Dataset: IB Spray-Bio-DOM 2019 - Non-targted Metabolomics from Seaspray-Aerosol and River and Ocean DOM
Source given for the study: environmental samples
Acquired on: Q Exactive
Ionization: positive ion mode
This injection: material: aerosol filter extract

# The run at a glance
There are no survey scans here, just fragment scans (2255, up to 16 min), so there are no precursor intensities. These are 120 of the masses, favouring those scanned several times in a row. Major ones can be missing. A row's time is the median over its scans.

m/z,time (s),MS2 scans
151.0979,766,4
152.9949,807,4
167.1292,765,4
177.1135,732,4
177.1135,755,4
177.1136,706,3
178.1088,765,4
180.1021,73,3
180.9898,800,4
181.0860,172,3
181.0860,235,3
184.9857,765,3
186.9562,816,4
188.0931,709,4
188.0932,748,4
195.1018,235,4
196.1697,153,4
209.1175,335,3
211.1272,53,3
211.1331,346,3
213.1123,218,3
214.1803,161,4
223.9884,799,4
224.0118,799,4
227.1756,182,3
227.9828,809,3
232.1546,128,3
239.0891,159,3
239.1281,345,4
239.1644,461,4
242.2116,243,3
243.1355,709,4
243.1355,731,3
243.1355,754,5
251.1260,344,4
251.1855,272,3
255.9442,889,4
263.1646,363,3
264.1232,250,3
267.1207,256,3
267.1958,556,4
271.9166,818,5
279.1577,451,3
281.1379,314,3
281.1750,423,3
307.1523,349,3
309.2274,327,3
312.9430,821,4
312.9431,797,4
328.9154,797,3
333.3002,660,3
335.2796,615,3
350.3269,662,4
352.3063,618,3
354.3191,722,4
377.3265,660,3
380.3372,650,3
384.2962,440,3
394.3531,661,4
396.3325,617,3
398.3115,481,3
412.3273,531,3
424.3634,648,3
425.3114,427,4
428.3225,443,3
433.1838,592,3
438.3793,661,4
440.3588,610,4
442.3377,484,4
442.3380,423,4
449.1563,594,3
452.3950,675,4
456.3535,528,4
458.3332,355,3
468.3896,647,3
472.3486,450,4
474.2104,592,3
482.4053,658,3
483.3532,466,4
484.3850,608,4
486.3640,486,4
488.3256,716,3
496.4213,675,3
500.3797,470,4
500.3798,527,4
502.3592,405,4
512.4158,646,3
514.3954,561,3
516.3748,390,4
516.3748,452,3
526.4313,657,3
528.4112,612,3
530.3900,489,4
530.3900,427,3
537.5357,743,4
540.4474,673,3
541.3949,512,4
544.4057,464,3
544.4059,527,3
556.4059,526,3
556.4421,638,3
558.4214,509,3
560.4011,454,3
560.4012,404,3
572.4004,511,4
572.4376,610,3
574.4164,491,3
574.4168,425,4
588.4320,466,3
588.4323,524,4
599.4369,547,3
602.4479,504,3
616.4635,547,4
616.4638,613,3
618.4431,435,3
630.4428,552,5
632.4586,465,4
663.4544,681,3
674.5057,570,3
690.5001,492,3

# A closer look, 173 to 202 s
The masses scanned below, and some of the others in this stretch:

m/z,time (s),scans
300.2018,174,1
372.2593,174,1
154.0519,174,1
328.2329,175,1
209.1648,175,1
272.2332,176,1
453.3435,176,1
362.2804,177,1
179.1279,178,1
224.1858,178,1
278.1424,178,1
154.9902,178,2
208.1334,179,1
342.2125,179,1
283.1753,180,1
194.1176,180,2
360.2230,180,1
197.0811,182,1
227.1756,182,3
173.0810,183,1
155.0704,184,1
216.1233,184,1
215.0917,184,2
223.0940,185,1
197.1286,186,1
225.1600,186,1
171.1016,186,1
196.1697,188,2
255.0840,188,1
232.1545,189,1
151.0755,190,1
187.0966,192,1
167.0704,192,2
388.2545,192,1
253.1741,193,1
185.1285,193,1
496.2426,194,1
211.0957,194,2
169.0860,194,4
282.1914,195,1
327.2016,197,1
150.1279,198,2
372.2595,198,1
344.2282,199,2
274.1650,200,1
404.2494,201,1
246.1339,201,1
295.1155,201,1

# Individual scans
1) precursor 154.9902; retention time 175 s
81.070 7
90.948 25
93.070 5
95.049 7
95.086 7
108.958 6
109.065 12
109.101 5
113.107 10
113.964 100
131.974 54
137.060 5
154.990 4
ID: Reads as iron adduct ion (FeC4H7N2O+).

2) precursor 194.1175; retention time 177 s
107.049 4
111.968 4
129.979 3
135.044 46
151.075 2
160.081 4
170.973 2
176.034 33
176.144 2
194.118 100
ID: The ion is C11H16NO2+.
Assigned peaks: 107.049 C7H7O+ (loss of C4H9NO) | 135.044 C8H7O2+ (loss of C3H9N) | 151.075 C9H11O2+ (loss of C2H5N) | 194.118 C11H16NO2+ (precursor)

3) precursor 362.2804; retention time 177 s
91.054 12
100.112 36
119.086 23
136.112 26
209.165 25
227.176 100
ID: Ion formula probably C21H36N3O2+.
Assigned peaks: 91.054 C7H7+ | 100.112 C6H14N+ | 119.086 C9H11+ | 136.112 C9H14N+ | 209.165 C12H21N2O+ | 227.176 C12H23N2O2+

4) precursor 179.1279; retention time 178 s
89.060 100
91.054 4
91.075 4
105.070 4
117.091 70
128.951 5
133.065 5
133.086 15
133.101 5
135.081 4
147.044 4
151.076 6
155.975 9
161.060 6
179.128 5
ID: Tentatively 2-[2-(2-Ethoxyethoxy)ethoxy]ethanol, CCOCCOCCOCCO or a related isomer (C8H18O4, [M+H]+).
Candidates for C8H18O4 [M+H]+, with the chance of each: 2-[2-(2-Ethoxyethoxy)ethoxy]ethanol, CCOCCOCCOCCO 0.27 | other 0.73
Assigned peaks: 89.060 C4H9O2+ (loss of C4H10O2) | 91.054 C7H7+ | 91.075 C4H11O2+ (loss of C4H8O2) | 117.091 C6H13O2+ (loss of C2H6O2) | 133.086 C6H13O3+ (loss of C2H6O) | 179.128 C8H19O4+ (precursor)

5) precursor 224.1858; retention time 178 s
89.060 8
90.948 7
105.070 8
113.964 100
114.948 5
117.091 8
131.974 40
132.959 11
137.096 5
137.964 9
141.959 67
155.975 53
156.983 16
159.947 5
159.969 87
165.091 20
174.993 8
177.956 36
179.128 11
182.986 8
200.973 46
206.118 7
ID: The ion is C10H26NO4+. Some main peaks are unassigned, so the spectrum may be mixed.

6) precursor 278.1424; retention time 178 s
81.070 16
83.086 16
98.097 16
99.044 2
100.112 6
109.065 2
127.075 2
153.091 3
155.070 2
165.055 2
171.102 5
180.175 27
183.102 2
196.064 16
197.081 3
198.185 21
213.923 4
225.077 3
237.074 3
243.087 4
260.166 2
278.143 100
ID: Mass differences fit SO3 to 198.185. Candidate ion formulas, none certain: C12H24NO4S+ 0.76. If right, neutral C12H23NO4S, [M+H]+. Assuming C12H24NO4S+: assigned ions: 198.185 C12H24NO+, 196.064 C6H14NO4S+, 183.102 C10H15O3+, 180.175 C12H22N+, 171.102 C9H15O3+, 155.070 C8H11O3+, 153.091 C9H13O2+, 127.075 C7H11O2+, 109.065 C7H9O+, 100.112 C6H14N+, 99.044 C5H7O2+, 98.097 C6H12N+, 83.086 C6H11+, 81.070 C6H9+.

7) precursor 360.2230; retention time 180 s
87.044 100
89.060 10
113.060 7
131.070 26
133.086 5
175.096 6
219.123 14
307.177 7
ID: The ion is C14H34NO9+. Another ion of the same compound would help confirm this.
Assigned peaks: 87.044 C4H7O2+ | 89.060 C4H9O2+ | 113.060 C6H9O2+ | 131.070 C6H11O3+ | 133.086 C6H13O3+ | 175.096 C8H15O4+

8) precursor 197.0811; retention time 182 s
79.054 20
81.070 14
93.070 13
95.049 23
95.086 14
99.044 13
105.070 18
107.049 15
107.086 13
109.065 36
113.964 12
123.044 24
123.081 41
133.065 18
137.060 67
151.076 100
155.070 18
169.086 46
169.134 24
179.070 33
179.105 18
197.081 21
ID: The ion is C10H13O4+.
Assigned peaks: 79.054 C6H7+ | 81.070 C6H9+ | 93.070 C7H9+ | 95.049 C6H7O+ | 95.086 C7H11+ | 99.044 C5H7O2+ (loss of C5H6O2) | 105.070 C8H9+ (loss of C2H4O4) | 107.049 C7H7O+ (loss of C3H6O3) | 107.086 C8H11+ (loss of C2H2O4) | 109.065 C7H9O+ (loss of C3H4O3) | 123.044 C7H7O2+ (loss of C3H6O2) | 123.081 C8H11O+ (loss of C2H2O3) | 133.065 C9H9O+ (loss of CH2O2 + H2O) | 137.060 C8H9O2+ (loss of C2H4O2) | 151.076 C9H11O2+ (loss of CH2O2) | 155.070 C8H11O3+ (loss of C2H2O) | 169.086 C9H13O3+ (loss of CO) | 179.070 C10H11O3+ (loss of H2O) | 197.081 C10H13O4+ (precursor)

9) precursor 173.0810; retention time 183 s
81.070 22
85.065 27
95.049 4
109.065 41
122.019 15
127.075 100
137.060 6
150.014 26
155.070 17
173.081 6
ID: Likely formula C8H12O4 ([M+H]+, ion C8H13O4+).
Assigned peaks: 81.070 C6H9+ (loss of C2H4O4) | 85.065 C5H9O+ (loss of C3H4O3) | 95.049 C6H7O+ (loss of C2H6O3) | 109.065 C7H9O+ (loss of CH2O2 + H2O) | 127.075 C7H11O2+ (loss of CH2O2) | 137.060 C8H9O2+ (loss of 2 H2O) | 155.070 C8H11O3+ (loss of H2O) | 173.081 C8H13O4+ (precursor)

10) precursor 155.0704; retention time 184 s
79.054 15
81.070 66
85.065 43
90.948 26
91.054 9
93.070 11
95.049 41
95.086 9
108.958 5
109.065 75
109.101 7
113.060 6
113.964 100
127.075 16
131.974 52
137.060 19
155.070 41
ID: Appears at about the same time as scan 9, and the two masses fit one molecule, C8H12O4, as [M+H]+ there and [M+H-H2O]+ here. So this ion is probably C8H11O3+.
Assigned peaks: 79.054 C6H7+ (loss of C2H4O3) | 81.070 C6H9+ (loss of C2H2O3) | 85.065 C5H9O+ (loss of C3H2O2) | 91.054 C7H7+ (loss of CH2O2 + H2O) | 93.070 C7H9+ (loss of CH2O3) | 95.049 C6H7O+ (loss of C2H4O2) | 109.065 C7H9O+ (loss of CH2O2) | 113.060 C6H9O2+ (loss of C2H2O) | 127.075 C7H11O2+ (loss of CO) | 137.060 C8H9O2+ (loss of H2O) | 155.070 C8H11O3+ (precursor)

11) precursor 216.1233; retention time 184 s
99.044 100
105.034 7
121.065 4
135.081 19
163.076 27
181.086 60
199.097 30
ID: Likely formula C10H14O4 ([M+NH4]+, ion C10H18NO4+).
Assigned peaks: 99.044 C5H7O2+ | 105.034 C7H5O+ | 121.065 C8H9O+ | 135.081 C9H11O+ | 163.076 C10H11O2+ (loss of 2 H2O + NH3) | 181.086 C10H13O3+ (loss of H2O + NH3) | 199.097 C10H15O4+ (loss of NH3)

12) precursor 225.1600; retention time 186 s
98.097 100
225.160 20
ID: The ion is C12H21N2O2+.
Assigned peaks: 98.097 C6H12N+ | 225.160 C12H21N2O2+ (precursor)

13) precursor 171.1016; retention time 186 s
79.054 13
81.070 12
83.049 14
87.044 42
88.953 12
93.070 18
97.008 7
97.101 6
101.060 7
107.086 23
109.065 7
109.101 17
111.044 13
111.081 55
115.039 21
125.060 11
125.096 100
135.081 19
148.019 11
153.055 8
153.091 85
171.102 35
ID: Likely formula C9H14O3 ([M+H]+, ion C9H15O3+).
Assigned peaks: 79.054 C6H7+ (loss of C3H8O3) | 81.070 C6H9+ (loss of C3H6O3) | 83.049 C5H7O+ (loss of C4H8O2) | 87.044 C4H7O2+ (loss of C5H8O) | 93.070 C7H9+ (loss of C2H6O3) | 97.101 C7H13+ (loss of C2H2O3) | 101.060 C5H9O2+ (loss of C4H6O) | 107.086 C8H11+ (loss of CH2O2 + H2O) | 109.065 C7H9O+ (loss of C2H6O2) | 109.101 C8H13+ (loss of CH2O3) | 111.044 C6H7O2+ (loss of C3H8O) | 111.081 C7H11O+ (loss of C2H4O2) | 115.039 C5H7O3+ (loss of C4H8) | 125.060 C7H9O2+ (loss of C2H6O) | 125.096 C8H13O+ (loss of CH2O2) | 135.081 C9H11O+ (loss of 2 H2O) | 153.091 C9H13O2+ (loss of H2O) | 171.102 C9H15O3+ (precursor)

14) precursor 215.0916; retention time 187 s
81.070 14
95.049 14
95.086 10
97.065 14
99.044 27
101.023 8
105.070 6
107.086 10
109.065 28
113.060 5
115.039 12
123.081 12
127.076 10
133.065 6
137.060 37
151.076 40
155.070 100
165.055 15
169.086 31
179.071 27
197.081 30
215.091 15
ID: The ion is C10H15O5+.
Assigned peaks: 81.070 C6H9+ | 95.049 C6H7O+ | 95.086 C7H11+ | 97.065 C6H9O+ | 99.044 C5H7O2+ | 101.023 C4H5O3+ | 105.070 C8H9+ | 107.086 C8H11+ | 109.065 C7H9O+ | 113.060 C6H9O2+ | 115.039 C5H7O3+ | 123.081 C8H11O+ (loss of C2H4O4) | 127.076 C7H11O2+ (loss of C3H4O3) | 133.065 C9H9O+ | 137.060 C8H9O2+ (loss of C2H6O3) | 151.076 C9H11O2+ (loss of CH2O2 + H2O) | 155.070 C8H11O3+ (loss of C2H4O2) | 165.055 C9H9O3+ | 169.086 C9H13O3+ (loss of CH2O2) | 179.071 C10H11O3+ (loss of 2 H2O) | 197.081 C10H13O4+ (loss of H2O) | 215.091 C10H15O5+ (precursor)

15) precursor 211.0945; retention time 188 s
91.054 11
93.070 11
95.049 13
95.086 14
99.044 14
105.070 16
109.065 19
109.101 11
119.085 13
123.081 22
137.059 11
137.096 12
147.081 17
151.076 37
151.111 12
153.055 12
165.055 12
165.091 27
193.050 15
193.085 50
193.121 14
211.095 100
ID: Ion formula probably C9H16NaO4+. This spectrum alone may not be enough to confirm it.
Candidates for C9H16O4 [M+Na]+, with the chance of each: Azelaic acid, O=C(O)CCCCCCCC(=O)O 0.19 | Eucommiol, OCCC1C(CO)=C(CO)CC1O 0.03 | other 0.78
Assigned peaks: 91.054 C7H7+ | 93.070 C7H9+ | 95.049 C6H7O+ | 95.086 C7H11+ | 99.044 C5H7O2+ | 105.070 C8H9+ | 109.065 C7H9O+ | 109.101 C8H13+ | 119.085 C9H11+ | 123.081 C8H11O+ | 137.059 C8H9O2+ | 137.096 C9H13O+ | 151.076 C9H11O2+ | 211.095 C9H16NaO4+ (precursor)

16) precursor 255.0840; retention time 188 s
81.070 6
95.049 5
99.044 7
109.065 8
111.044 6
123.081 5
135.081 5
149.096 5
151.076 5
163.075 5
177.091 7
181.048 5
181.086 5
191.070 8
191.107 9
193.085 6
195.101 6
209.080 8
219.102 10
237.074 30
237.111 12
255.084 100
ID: Likely formula C10H16O6 ([M+Na]+, ion C10H16NaO6+).
Assigned peaks: 81.070 C6H9+ | 95.049 C6H7O+ | 99.044 C5H7O2+ | 109.065 C7H9O+ | 111.044 C6H7O2+ | 123.081 C8H11O+ | 135.081 C9H11O+ | 151.076 C9H11O2+ | 163.075 C10H11O2+ | 181.048 C7H10NaO4+ (loss of C3H6O2) | 181.086 C10H13O3+ | 193.085 C9H14NaO3+ (loss of CH2O3) | 237.074 C10H14NaO5+ (loss of H2O) | 255.084 C10H16NaO6+ (precursor)

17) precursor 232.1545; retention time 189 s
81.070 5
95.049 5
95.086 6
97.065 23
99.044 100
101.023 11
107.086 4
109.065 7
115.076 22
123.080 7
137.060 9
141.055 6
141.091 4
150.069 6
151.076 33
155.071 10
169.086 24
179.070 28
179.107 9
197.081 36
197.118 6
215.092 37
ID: Likely formula C11H18O4 ([M+NH4]+, ion C11H22NO4+).
Assigned peaks: 81.070 C6H9+ | 95.049 C6H7O+ | 95.086 C7H11+ | 97.065 C6H9O+ | 99.044 C5H7O2+ | 101.023 C4H5O3+ | 107.086 C8H11+ | 109.065 C7H9O+ | 115.076 C6H11O2+ | 123.080 C8H11O+ | 137.060 C8H9O2+ | 141.091 C8H13O2+ (loss of C3H9NO2) | 151.076 C9H11O2+ | 155.071 C8H11O3+ | 169.086 C9H13O3+ | 179.107 C11H15O2+ (loss of 2 H2O + NH3) | 197.118 C11H17O3+ (loss of H2O + NH3)

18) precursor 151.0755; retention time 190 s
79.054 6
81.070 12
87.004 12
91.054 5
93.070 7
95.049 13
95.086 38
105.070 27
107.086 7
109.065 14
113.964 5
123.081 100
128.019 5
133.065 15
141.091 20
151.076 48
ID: The ion is C9H11O2+.
Assigned peaks: 79.054 C6H7+ (loss of C3H4O2) | 81.070 C6H9+ (loss of C3H2O2) | 91.054 C7H7+ (loss of C2H4O2) | 93.070 C7H9+ (loss of C2H2O2) | 95.049 C6H7O+ (loss of C3H4O) | 95.086 C7H11+ (loss of C2O2) | 105.070 C8H9+ (loss of CH2O2) | 107.086 C8H11+ (loss of CO2) | 109.065 C7H9O+ (loss of C2H2O) | 123.081 C8H11O+ (loss of CO) | 133.065 C9H9O+ (loss of H2O) | 151.076 C9H11O2+ (precursor)

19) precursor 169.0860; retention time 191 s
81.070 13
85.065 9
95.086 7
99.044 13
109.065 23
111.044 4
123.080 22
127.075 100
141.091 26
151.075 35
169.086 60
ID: The ion is C9H13O3+.
Assigned peaks: 81.070 C6H9+ (loss of C3H4O3) | 85.065 C5H9O+ (loss of C4H4O2) | 95.086 C7H11+ (loss of C2H2O3) | 99.044 C5H7O2+ (loss of C4H6O) | 109.065 C7H9O+ (loss of C2H4O2) | 111.044 C6H7O2+ (loss of C3H6O) | 123.080 C8H11O+ (loss of CH2O2) | 127.075 C7H11O2+ (loss of C2H2O) | 141.091 C8H13O2+ (loss of CO) | 151.075 C9H11O2+ (loss of H2O) | 169.086 C9H13O3+ (precursor)

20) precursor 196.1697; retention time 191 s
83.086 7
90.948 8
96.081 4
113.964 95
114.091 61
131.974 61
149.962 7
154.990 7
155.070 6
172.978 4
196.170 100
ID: Ion formula probably C12H22NO+.

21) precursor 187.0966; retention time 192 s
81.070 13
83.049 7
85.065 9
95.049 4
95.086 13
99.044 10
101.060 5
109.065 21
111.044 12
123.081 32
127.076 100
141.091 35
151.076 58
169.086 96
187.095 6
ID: The ion is C9H15O4+.
Assigned peaks: 81.070 C6H9+ | 83.049 C5H7O+ | 85.065 C5H9O+ | 95.049 C6H7O+ (loss of C3H8O3) | 95.086 C7H11+ (loss of C2H4O4) | 99.044 C5H7O2+ (loss of C4H8O2) | 101.060 C5H9O2+ (loss of C4H6O2) | 109.065 C7H9O+ (loss of C2H6O3) | 111.044 C6H7O2+ (loss of C3H8O2) | 123.081 C8H11O+ (loss of CH2O2 + H2O) | 127.076 C7H11O2+ (loss of C2H4O2) | 141.091 C8H13O2+ (loss of CH2O2) | 151.076 C9H11O2+ (loss of 2 H2O) | 169.086 C9H13O3+ (loss of H2O) | 187.095 C9H15O4+ (precursor)

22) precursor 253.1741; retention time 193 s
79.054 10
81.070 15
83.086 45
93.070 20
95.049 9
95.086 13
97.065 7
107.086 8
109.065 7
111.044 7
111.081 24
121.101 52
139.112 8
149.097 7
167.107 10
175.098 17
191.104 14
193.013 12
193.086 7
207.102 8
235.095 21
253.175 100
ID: Small ions: 121.101 C9H13+, 107.086 C8H11+, 95.086 C7H11+, 93.070 C7H9+, 83.086 C6H11+, 81.070 C6H9+, 79.054 C6H7+.

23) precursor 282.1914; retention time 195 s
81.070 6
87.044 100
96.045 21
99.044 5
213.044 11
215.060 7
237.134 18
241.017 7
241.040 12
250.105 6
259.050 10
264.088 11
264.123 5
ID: The ion is C12H28NO6+.
Assigned peaks: 81.070 C6H9+ | 87.044 C4H7O2+ | 99.044 C5H7O2+ | 237.134 C10H21O6+ (loss of C2H7N)

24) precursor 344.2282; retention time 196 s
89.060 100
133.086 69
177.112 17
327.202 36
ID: [M+NH4]+ of C14H30O8; best candidate, uncertain: heptaethylene glycol, OCCOCCOCCOCCOCCOCCOCCO.
Candidates for C14H30O8 [M+NH4]+, with the chance of each: heptaethylene glycol, OCCOCCOCCOCCOCCOCCOCCO 0.56 | other 0.44
Assigned peaks: 89.060 C4H9O2+ | 133.086 C6H13O3+ | 177.112 C8H17O4+ | 327.202 C14H31O8+ (loss of NH3)

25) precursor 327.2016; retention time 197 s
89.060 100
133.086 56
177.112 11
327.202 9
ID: Appears at about the same time as scan 24, and the two masses fit one molecule, C14H30O8, as [M+NH4]+ there and [M+H]+ here. That would make the ion C14H31O8+.
Assigned peaks: 89.060 C4H9O2+ | 133.086 C6H13O3+ | 177.112 C8H17O4+ | 327.202 C14H31O8+ (precursor)

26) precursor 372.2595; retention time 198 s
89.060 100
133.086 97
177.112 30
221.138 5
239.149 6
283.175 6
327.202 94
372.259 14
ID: Likely formula C16H34O8 ([M+NH4]+, ion C16H38NO8+).
Candidates for C16H34O8 [M+NH4]+, with the chance of each: CCOCCOCCOCCOCCOCCOCCOCCO 0.20 | other 0.80
Assigned peaks: 89.060 C4H9O2+ | 133.086 C6H13O3+ | 177.112 C8H17O4+ | 239.149 C10H23O6+ | 283.175 C12H27O7+ (loss of C4H11NO) | 327.202 C14H31O8+ (loss of C2H7N) | 372.259 C16H38NO8+ (precursor)

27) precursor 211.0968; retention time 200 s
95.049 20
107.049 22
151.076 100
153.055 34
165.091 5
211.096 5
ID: The ion is C11H15O4+.
Assigned peaks: 95.049 C6H7O+ | 107.049 C7H7O+ | 151.076 C9H11O2+ (loss of C2H4O2) | 153.055 C8H9O3+ (loss of C3H6O) | 165.091 C10H13O2+ (loss of CH2O2) | 211.096 C11H15O4+ (precursor)

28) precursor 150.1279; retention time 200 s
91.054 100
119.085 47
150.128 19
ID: The ion is C10H16N+.
Assigned peaks: 91.054 C7H7+ (loss of C3H9N) | 119.085 C9H11+ (loss of CH5N) | 150.128 C10H16N+ (precursor)

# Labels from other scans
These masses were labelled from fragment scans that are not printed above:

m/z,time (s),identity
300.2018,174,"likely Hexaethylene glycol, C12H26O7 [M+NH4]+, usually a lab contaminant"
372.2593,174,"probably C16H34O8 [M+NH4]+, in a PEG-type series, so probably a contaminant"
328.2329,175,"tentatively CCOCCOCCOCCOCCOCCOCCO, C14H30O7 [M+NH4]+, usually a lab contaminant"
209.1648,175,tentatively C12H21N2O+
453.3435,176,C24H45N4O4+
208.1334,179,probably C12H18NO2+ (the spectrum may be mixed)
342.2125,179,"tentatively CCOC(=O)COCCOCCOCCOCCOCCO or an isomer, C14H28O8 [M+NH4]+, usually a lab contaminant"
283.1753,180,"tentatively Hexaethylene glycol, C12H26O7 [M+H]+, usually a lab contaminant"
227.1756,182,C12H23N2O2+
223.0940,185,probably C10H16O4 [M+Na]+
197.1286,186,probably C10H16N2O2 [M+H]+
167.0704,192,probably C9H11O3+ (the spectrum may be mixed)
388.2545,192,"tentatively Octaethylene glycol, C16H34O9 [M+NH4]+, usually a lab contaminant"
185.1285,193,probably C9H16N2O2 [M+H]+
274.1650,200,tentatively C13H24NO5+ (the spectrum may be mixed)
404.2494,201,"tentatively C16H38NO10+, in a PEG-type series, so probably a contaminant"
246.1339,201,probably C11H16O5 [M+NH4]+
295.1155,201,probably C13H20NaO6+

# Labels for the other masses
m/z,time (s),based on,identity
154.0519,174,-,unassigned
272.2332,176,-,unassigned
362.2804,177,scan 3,tentatively C21H36N3O2+
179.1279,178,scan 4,"tentatively 2-[2-(2-Ethoxyethoxy)ethoxy]ethanol or an isomer, C8H18O4 [M+H]+, usually a lab contaminant"
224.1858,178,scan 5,probably C10H26NO4+ (the spectrum may be mixed)
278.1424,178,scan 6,unassigned
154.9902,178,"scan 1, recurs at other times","probably an iron adduct ion (perhaps background, or a peak's tail)"
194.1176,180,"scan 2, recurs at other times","C11H16NO2+ (perhaps background, or a peak's tail)"
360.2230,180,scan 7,"probably C14H34NO9+, in a PEG-type series, so probably a contaminant"
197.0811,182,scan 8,C10H13O4+
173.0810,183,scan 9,probably C8H12O4 [M+H]+
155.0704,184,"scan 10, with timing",probably [M+H-H2O]+ of the molecule that gives 173.0810 (C8H12O4)
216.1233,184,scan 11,probably C10H14O4 [M+NH4]+
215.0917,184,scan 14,C10H15O5+
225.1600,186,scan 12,C12H21N2O2+
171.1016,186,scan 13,probably C9H14O3 [M+H]+
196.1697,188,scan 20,tentatively C12H22NO+
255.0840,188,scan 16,probably C10H16O6 [M+Na]+
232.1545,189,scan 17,probably C11H18O4 [M+NH4]+
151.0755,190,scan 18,C9H11O2+
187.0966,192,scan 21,C9H15O4+
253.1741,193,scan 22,unassigned
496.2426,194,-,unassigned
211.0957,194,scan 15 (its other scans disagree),tentatively C9H16NaO4+
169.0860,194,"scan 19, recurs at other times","C9H13O3+ (perhaps background, or a peak's tail)"
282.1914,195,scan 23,C12H28NO6+
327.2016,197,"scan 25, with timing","probably [M+H]+ of the molecule that gives 344.2282 (tentatively heptaethylene glycol), usually a lab contaminant"
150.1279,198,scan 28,C10H16N+
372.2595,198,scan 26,"probably C16H34O8 [M+NH4]+, in a PEG-type series, so probably a contaminant"
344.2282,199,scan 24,"tentatively heptaethylene glycol, C14H30O8 [M+NH4]+, usually a lab contaminant"

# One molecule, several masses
- At 183 s, 2 masses probably come from one molecule, C8H12O4: 173.0810 [M+H]+ and 155.0704 [M+H-H2O]+.
- At 199 s, 2 masses probably come from one molecule, tentatively heptaethylene glycol (C14H30O8), usually a lab contaminant: 344.2282 [M+NH4]+ and 327.2016 [M+H]+.